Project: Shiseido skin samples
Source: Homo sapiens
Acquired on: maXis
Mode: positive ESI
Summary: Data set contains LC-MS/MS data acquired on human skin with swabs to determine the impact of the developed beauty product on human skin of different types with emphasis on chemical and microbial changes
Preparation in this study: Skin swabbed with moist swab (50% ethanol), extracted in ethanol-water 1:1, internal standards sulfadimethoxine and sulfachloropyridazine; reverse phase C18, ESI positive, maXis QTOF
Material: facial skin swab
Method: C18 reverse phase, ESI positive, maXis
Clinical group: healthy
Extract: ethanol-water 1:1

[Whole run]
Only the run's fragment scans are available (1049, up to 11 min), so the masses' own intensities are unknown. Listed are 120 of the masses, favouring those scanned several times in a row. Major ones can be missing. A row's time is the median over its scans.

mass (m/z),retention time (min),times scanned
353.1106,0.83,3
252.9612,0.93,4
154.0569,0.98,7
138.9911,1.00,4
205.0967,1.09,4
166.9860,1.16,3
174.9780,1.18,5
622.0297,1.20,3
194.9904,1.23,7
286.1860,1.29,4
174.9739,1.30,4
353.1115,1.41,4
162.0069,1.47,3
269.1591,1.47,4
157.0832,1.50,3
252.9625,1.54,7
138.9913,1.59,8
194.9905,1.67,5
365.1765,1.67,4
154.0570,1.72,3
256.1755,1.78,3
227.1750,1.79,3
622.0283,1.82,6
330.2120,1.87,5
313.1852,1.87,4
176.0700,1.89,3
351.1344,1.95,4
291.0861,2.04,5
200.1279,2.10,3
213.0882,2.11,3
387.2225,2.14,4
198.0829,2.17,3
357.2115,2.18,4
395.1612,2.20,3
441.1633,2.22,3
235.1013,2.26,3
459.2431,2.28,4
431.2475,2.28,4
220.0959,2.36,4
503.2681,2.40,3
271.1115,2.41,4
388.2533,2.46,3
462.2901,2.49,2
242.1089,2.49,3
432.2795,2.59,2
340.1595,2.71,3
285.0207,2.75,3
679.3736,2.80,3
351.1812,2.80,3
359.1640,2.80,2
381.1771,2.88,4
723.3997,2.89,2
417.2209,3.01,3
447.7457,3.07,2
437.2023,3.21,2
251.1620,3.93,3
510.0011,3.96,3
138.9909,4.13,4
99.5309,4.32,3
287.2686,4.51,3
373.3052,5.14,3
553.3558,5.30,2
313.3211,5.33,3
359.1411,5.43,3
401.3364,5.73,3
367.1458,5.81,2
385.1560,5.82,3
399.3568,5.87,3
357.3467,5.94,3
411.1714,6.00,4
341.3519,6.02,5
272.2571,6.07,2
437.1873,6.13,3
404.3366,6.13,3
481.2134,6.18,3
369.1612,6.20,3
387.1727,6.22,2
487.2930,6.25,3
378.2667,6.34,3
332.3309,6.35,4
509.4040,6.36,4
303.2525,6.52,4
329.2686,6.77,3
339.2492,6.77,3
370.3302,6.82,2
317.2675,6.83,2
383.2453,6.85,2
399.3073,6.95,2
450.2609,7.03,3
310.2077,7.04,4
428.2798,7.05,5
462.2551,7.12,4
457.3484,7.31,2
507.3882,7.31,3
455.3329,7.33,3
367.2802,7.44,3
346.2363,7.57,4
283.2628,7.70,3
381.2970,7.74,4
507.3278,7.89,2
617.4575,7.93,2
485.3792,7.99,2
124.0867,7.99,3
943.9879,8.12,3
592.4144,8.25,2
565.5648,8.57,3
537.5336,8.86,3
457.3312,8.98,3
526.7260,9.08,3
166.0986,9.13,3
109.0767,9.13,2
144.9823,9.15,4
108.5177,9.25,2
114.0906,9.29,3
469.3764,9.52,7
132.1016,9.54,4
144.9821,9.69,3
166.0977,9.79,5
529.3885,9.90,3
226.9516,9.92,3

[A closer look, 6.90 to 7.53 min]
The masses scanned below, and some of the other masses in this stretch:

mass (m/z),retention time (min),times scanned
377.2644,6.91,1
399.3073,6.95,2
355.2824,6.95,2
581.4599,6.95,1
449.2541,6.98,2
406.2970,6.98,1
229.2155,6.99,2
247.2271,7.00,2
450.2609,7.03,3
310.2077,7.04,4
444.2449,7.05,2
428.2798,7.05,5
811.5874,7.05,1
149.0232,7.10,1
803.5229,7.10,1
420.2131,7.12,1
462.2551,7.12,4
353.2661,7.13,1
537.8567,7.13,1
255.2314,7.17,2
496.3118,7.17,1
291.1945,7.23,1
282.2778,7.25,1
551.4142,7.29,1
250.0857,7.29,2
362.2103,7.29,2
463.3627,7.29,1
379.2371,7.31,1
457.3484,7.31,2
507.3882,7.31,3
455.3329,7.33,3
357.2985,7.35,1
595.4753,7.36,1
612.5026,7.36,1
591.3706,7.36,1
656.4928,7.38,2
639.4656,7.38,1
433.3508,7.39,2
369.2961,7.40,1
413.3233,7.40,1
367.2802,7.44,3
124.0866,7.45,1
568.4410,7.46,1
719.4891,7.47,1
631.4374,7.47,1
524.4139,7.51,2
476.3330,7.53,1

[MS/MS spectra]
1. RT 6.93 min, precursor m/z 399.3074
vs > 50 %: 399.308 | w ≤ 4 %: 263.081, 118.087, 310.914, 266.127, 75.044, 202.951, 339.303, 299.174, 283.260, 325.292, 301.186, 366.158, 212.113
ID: Composition C21H44NaO5+; not identified further. This ion alone may not settle the call.

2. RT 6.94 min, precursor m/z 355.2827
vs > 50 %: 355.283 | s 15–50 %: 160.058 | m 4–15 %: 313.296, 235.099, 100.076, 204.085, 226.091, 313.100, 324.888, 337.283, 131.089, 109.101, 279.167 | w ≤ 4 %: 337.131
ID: Tentative composition C21H39O4+. A better scan would help confirm this.

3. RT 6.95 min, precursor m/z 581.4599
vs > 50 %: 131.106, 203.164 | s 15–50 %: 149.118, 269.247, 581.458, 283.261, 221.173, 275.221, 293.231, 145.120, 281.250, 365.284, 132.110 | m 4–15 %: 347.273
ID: C31H65O9+; most likely C31H64O9 as [M+H]+. No structure assigned. Confidence 0.76.
Peak assignments: m/z 581.458 C31H65O9+ (precursor); m/z 293.231 C15H33O5+; m/z 283.261 C18H35O2+; m/z 281.250 C18H33O2+; m/z 275.221 C15H31O4+; m/z 269.247 C17H33O2+; m/z 221.173 C11H25O4+; m/z 203.164 C11H23O3+; m/z 149.118 C7H17O3+; m/z 131.106 C7H15O2+
Chance of each structure for C31H64O9 [M+H]+: OCCCCOCCCCOCCCCOCCCCOCCCCOCCCCOCCCCOCCCO (in silico): 0.15; none of these: 0.85

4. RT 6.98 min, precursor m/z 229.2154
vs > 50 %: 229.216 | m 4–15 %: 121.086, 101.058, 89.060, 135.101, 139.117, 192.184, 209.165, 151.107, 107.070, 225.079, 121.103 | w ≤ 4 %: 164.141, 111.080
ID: Composition C14H29O2+; not identified further. A better scan would help confirm this.

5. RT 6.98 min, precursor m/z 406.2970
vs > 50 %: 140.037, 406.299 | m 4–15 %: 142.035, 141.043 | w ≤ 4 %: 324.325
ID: C21H44NO4S+; most likely C21H43NO4S as [M+H]+. No structure assigned. Confidence 0.75. Likely class: Fatty Acyls.
Peak assignments: m/z 406.299 C21H44NO4S+ (precursor); m/z 140.037 C3H10NO3S+
Chance of each structure for C21H43NO4S [M+H]+: 2-[methyl(octadecanoyl)amino]ethanesulfonic acid, CCCCCCCCCCCCCCCCCC(=O)N(C)CCS(=O)(=O)O: 0.50; none of these: 0.50

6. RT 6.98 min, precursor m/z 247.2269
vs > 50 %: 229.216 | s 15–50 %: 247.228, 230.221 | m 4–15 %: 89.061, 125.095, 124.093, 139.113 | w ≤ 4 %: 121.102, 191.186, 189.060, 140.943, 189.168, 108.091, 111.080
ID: Tentative composition C14H31O3+. A better scan would help confirm this. Confidence 0.72.
Peak assignments: m/z 247.228 C14H31O3+ (precursor); m/z 229.216 C14H29O2+ (loss of H2O); m/z 125.095 C8H13O+

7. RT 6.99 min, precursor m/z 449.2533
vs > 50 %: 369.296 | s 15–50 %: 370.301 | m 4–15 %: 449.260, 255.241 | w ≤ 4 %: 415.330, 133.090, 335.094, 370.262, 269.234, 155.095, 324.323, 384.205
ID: Tentatively 2-[2-(2-tetradecoxyethoxy)ethoxy]ethyl hydrogen sulfate, CCCCCCCCCCCCCCOCCOCCOCCOS(=O)(=O)O or a related isomer (C20H42O7S, [M+Na]+). Confidence 0.52.
Peak assignments: m/z 449.260 C20H42NaO7S+ (precursor); m/z 369.296 C20H42NaO4+ (loss of SO3)

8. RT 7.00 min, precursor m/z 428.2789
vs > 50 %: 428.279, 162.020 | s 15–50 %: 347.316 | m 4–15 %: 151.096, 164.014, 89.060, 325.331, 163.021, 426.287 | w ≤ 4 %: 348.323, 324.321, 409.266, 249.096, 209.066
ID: Appears at about the same time as scan 5, and together they fit one molecule, C21H43NO4S, as [M+H]+ there and [M+Na]+ here. Without that clue: Tentative composition C20H43O7S+. What was isolated is the M+1 isotope of that ion.

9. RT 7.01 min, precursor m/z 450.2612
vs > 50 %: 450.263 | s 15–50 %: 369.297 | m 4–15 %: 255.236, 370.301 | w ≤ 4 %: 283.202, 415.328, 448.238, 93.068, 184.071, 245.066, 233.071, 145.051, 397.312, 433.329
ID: Elutes with scan 5, and together they fit one molecule, C21H43NO4S, as [M+H]+ there and [M+2Na-H]+ here. Going by this scan only: Tentative composition C20H42NaO7S+. What was isolated is the M+1 isotope of that ion.

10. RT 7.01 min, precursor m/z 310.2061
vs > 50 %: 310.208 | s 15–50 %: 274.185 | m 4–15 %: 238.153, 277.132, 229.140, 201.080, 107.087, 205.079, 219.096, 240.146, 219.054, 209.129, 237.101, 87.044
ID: Precursor loses 2 H2O to 274.185. Low-mass fragments fit 107.087 C8H11+, 87.044 C4H7O2+.

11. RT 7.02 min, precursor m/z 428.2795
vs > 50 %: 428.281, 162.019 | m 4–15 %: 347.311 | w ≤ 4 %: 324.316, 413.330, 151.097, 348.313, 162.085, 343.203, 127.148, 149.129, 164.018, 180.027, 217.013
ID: Comes out with scan 5, and together they fit one molecule, C21H43NO4S, as [M+H]+ there and [M+Na]+ here. That would make the ion C21H43NNaO4S+.

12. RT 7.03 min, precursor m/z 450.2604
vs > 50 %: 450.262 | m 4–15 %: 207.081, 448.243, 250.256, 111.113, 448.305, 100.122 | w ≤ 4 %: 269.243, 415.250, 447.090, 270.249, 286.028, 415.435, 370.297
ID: Elutes with scan 5, and the two masses fit one molecule, C21H43NO4S, as [M+H]+ there and [M+2Na-H]+ here. Without that clue: Tentative composition C20H42NaO7S+. What was isolated is the M+1 isotope of that ion.

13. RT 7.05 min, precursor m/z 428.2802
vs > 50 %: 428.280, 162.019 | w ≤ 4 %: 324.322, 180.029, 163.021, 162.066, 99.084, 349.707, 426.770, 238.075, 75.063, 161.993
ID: Comes out with scan 5, and together they fit one molecule, C21H43NO4S, as [M+H]+ there and [M+Na]+ here. That would make the ion C21H43NNaO4S+.

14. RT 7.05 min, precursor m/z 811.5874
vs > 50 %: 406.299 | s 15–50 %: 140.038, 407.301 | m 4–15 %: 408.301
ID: Elutes with scan 5, and the two masses fit one molecule, C21H43NO4S, as [M+H]+ there and [2M+H]+ here. The ion is then C42H87N2O8S2+.
Peak assignments: m/z 140.038 C3H10NO3S+

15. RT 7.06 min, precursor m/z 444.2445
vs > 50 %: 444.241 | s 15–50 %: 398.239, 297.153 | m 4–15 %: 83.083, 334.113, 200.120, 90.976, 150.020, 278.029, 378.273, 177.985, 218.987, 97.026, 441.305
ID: Precursor loses CH2O2 to 398.239.

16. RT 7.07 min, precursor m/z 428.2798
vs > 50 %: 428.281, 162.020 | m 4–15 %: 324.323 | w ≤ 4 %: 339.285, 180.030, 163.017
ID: Appears at about the same time as scan 5, and the two masses fit one molecule, C21H43NO4S, as [M+H]+ there and [M+Na]+ here. Tentatively 2-[methyl(octadecanoyl)amino]ethanesulfonic acid, CCCCCCCCCCCCCCCCCC(=O)N(C)CCS(=O)(=O)O or a related isomer (C21H43NO4S, [M+Na]+). Confidence 0.51.
Peak assignments: m/z 428.281 C21H43NNaO4S+ (precursor); m/z 339.285 C19H40NaO3+ (loss of C2H3NOS); m/z 324.323 C21H42NO+

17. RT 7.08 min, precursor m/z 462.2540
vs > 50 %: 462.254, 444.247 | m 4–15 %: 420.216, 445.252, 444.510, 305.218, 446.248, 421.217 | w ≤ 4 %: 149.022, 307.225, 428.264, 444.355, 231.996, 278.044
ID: Tentative formulas, best first: C22H42NO5P2+, score 0.11. Precursor loses H2O to 444.247.

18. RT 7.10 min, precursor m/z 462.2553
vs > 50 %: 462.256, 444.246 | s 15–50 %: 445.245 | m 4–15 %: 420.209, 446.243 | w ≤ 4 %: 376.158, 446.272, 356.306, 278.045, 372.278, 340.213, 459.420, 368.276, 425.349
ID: Precursor loses H2O to 444.246, C3H6 to 420.209.

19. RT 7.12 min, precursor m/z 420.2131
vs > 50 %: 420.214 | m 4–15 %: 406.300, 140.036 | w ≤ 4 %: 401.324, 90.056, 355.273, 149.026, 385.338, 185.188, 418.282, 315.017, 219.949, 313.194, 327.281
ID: Tentative composition C24H31NNaO4+. This ion alone may not settle the call.

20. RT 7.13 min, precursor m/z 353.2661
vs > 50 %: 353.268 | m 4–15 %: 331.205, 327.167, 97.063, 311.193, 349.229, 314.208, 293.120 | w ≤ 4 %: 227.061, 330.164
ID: Composition C19H38NaO4+; not identified further. This ion alone may not settle the call.

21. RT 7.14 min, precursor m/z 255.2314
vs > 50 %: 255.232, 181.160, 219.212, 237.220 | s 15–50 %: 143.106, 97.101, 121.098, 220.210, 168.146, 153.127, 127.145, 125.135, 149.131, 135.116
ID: Composition C16H31O2+; not identified further. Confidence 0.99.
Peak assignments: m/z 255.232 C16H31O2+ (precursor); m/z 237.220 C16H29O+ (loss of H2O); m/z 219.212 C16H27+ (loss of 2 H2O); m/z 181.160 C12H21O+ (loss of C4H10O); m/z 153.127 C10H17O+; m/z 143.106 C8H15O2+; m/z 135.116 C10H15+; m/z 97.101 C7H13+
Chance of each structure for C16H30O2 [M+H]+: 5-hexadecanolide, CCCCCCCCCCCC1CCCC(=O)O1: 0.15; none of these: 0.85

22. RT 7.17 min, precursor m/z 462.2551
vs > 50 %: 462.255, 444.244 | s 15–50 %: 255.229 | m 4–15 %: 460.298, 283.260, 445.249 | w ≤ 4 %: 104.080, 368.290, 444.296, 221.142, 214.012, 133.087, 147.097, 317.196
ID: Tentative formulas, best first: C23H36N5O3S+, score 0.08. Precursor loses H2O to 444.244. Low-mass fragments fit 104.080 C3H10N3O+.

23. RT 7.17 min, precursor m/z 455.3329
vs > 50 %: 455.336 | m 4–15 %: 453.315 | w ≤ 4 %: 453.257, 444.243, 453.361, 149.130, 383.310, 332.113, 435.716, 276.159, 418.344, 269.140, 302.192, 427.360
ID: Composition C24H48NaO6+; not identified further. This ion alone may not settle the call.

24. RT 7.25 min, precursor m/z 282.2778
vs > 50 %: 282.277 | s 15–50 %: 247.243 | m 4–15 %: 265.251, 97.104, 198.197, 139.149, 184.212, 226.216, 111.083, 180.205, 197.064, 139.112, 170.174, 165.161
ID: Tentative composition C18H36NO+. Confidence 0.79.
Peak assignments: m/z 282.277 C18H36NO+ (precursor); m/z 265.251 C18H33O+ (loss of NH3); m/z 247.243 C18H31+ (loss of H2O + NH3); m/z 226.216 C14H28NO+ (loss of C4H8); m/z 139.149 C10H19+; m/z 139.112 C9H15O+

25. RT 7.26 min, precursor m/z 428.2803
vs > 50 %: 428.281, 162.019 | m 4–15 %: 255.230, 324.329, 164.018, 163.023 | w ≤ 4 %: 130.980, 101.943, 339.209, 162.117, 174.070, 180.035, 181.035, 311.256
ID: This mass peaks at the same time as that of scan 5, and together they fit one molecule, C21H43NO4S, as [M+H]+ there and [M+Na]+ here. So this ion is probably C21H43NNaO4S+.

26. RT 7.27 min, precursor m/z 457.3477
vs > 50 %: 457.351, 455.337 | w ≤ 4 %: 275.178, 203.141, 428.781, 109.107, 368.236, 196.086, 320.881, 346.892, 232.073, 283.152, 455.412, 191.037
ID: Tentative composition C26H49O6+. A better scan would help confirm this.

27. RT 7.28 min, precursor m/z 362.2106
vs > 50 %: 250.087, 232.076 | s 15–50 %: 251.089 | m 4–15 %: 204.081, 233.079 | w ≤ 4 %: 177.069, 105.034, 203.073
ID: Putatively Octocrylene (C24H27NO2, [M+H]+): C(OC(=O)C(C#N)=C(c1ccccc1)c1ccccc1)C(CC)CCCC.
Peak assignments: m/z 250.087 C16H12NO2+ (*OC(=O)C(C#N)=C(c1ccccc1)c1ccccc1); m/z 232.076 C16H10NO+ (*C(=O)C(C#N)=C(c1ccccc1)c1ccccc1); m/z 204.081 C15H10N+ (*C(C#N)=C(c1ccccc1)c1ccccc1); m/z 177.069 C14H9+

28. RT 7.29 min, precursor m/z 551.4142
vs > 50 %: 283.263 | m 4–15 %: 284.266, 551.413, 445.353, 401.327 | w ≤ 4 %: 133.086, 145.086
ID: C29H59O9+; most likely C29H58O9 as [M+H]+. No structure assigned. Confidence 0.96. Likely class: Glycerolipids.
Peak assignments: m/z 551.413 C29H59O9+ (precursor); m/z 445.353 C25H49O6+; m/z 401.327 C23H45O5+; m/z 283.263 C18H35O2+
Chance of each structure for C29H58O9 [M+H]+: CCCCCCCCCCCCCCCC(=O)OCCOCC(COCCOCCOCCO)OCCO (in silico): 0.05; CCCCCCCCCCCCCCCC(=O)OCCOCCOCC(O)COCCOCCOCCO (in silico): 0.05; CCCCCCCCCCCCCCCC(=O)OCCOC(COCCO)COCCOCCOCCO (in silico): 0.04; none of these: 0.86

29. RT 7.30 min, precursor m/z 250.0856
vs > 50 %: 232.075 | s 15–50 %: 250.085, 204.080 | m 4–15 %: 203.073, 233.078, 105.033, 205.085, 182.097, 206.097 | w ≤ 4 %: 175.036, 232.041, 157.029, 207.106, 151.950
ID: Composition C16H12NO2+; not identified further. May be an in-source fragment. Confidence 1.00.
Peak assignments: m/z 250.085 C16H12NO2+ (precursor); m/z 232.075 C16H10NO+ (loss of H2O); m/z 206.097 C15H12N+ (loss of CO2); m/z 204.080 C15H10N+ (loss of CH2O2); m/z 105.033 C7H5O+

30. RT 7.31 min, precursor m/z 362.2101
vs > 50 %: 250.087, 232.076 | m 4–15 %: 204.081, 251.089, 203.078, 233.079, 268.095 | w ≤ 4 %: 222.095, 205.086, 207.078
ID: [M+H]+ of Octocrylene (C24H27NO2); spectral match. CCCCC(CC)COC(=O)C(C#N)=C(c1ccccc1)c1ccccc1.
Peak assignments: m/z 250.087 C16H12NO2+ (*OC(=O)C(C#N)=C(c1ccccc1)c1ccccc1); m/z 232.076 C16H10NO+ (*C(=O)C(C#N)=C(c1ccccc1)c1ccccc1); m/z 204.081 C15H10N+ (*C(C#N)=C(c1ccccc1)c1ccccc1)

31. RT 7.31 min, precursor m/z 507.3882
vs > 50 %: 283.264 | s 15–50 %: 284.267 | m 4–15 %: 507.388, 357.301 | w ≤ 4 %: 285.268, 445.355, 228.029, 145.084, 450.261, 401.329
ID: Tentative composition C27H55O8+. Confidence 0.58.
Peak assignments: m/z 507.388 C27H55O8+ (precursor); m/z 357.301 C21H41O4+; m/z 283.264 C18H35O2+
Chance of each structure for C27H54O8 [M+H]+: CCCCCCCCCCCCCCCC(=O)OCCOCC(O)COCCOCCOCCO (in silico): 0.14; none of these: 0.86

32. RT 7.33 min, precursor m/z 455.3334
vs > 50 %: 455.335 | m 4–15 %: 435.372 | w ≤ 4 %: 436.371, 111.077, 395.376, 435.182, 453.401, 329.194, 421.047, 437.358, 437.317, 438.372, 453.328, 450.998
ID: Composition C24H48NaO6+; not identified further. This ion alone may not settle the call.

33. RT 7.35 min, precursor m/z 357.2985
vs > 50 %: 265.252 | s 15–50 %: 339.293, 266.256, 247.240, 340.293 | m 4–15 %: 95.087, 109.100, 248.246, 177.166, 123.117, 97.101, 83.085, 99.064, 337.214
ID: C21H41O4+; most likely C21H40O4 as [M+H]+. No structure assigned. Confidence 0.94.
Peak assignments: m/z 339.293 C21H39O3+ (loss of H2O); m/z 265.252 C18H33O+ (loss of C3H8O3); m/z 247.240 C18H31+; m/z 177.166 C13H21+; m/z 123.117 C9H15+; m/z 109.100 C8H13+; m/z 97.101 C7H13+; m/z 95.087 C7H11+; m/z 83.085 C6H11+

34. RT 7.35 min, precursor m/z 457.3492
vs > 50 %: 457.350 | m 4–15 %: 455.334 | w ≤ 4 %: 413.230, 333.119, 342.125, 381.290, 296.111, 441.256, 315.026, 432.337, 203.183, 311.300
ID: Tentative composition C26H49O6+. A better scan would help confirm this.

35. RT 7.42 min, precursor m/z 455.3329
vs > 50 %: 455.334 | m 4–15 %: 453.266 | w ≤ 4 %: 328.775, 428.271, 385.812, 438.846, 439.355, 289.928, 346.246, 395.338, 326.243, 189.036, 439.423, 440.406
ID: Composition C24H48NaO6+; not identified further. This ion alone may not settle the call.

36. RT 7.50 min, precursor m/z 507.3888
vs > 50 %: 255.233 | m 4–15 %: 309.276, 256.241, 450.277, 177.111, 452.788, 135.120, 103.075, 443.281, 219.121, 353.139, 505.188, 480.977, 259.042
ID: Composition C27H55O8+; not identified further. This ion alone may not settle the call. Confidence 0.98.
Peak assignments: m/z 255.233 C16H31O2+; m/z 219.121 C10H19O5+; m/z 103.075 C5H11O2+

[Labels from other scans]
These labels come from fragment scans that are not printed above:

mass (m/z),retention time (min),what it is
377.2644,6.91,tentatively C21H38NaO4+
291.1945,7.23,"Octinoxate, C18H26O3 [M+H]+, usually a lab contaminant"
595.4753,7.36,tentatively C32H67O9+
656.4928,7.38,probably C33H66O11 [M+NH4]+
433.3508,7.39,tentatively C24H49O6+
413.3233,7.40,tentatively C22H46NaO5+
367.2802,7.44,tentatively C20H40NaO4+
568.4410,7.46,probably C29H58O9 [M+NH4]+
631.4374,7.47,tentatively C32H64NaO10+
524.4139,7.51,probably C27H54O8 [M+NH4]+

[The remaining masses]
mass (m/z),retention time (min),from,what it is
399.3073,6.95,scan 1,probably C21H44NaO5+
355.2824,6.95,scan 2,tentatively C21H39O4+
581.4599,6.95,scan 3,probably C31H64O9 [M+H]+
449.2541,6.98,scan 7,"tentatively 2-[2-(2-tetradecoxyethoxy)ethoxy]ethyl hydrogen sulfate or an isomer, C20H42O7S [M+Na]+, usually a lab contaminant"
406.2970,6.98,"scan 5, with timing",probably [M+H]+ of the molecule that gives 428.2798 (C21H43NO4S)
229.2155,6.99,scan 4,probably C14H29O2+
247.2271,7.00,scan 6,tentatively C14H31O3+
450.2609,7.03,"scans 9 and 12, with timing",probably [M+2Na-H]+ of the molecule that gives 428.2798 (C21H43NO4S)
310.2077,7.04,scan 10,not assigned
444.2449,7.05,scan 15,not assigned
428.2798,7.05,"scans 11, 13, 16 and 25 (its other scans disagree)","tentatively 2-[methyl(octadecanoyl)amino]ethanesulfonic acid or an isomer, C21H43NO4S [M+Na]+"
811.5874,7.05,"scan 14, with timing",probably [2M+H]+ of the molecule that gives 428.2798 (C21H43NO4S)
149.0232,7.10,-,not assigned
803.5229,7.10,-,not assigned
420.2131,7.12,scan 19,tentatively C24H31NNaO4+
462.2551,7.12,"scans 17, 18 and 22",not assigned
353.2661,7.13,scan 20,probably C19H38NaO4+
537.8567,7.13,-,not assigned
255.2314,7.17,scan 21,C16H31O2+
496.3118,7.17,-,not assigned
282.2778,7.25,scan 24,tentatively C18H36NO+
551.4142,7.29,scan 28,probably C29H58O9 [M+H]+
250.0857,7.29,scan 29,C16H12NO2+
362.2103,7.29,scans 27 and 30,"putatively Octocrylene, C24H27NO2 [M+H]+, usually a lab contaminant"
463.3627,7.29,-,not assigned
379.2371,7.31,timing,"probably [M+NH4]+ of the molecule that gives 362.2103 (putatively Octocrylene), usually a lab contaminant"
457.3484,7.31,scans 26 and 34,tentatively C26H49O6+
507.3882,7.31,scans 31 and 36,tentatively C27H55O8+
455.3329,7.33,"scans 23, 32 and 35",probably C24H48NaO6+
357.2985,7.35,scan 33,probably C21H40O4 [M+H]+
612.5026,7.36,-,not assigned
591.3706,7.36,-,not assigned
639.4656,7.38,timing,probably [M+H]+ of the molecule that gives 656.4928 (C33H66O11)
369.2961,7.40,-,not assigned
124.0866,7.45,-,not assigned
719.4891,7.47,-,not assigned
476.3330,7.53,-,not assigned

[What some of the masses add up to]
- At 7.05 min, 4 masses probably come from one molecule, tentatively 2-[methyl(octadecanoyl)amino]ethanesulfonic acid or an isomer (C21H43NO4S): 428.2798 [M+Na]+, 406.2970 [M+H]+, 450.2609 [M+2Na-H]+ and 811.5874 [2M+H]+.
- At 7.29 min, 2 masses probably come from one molecule, putatively Octocrylene (C24H27NO2), usually a lab contaminant: 362.2103 [M+H]+ and 379.2371 [M+NH4]+.
- At 7.38 min, 2 masses probably come from one molecule, C33H66O11: 656.4928 [M+NH4]+ and 639.4656 [M+H]+.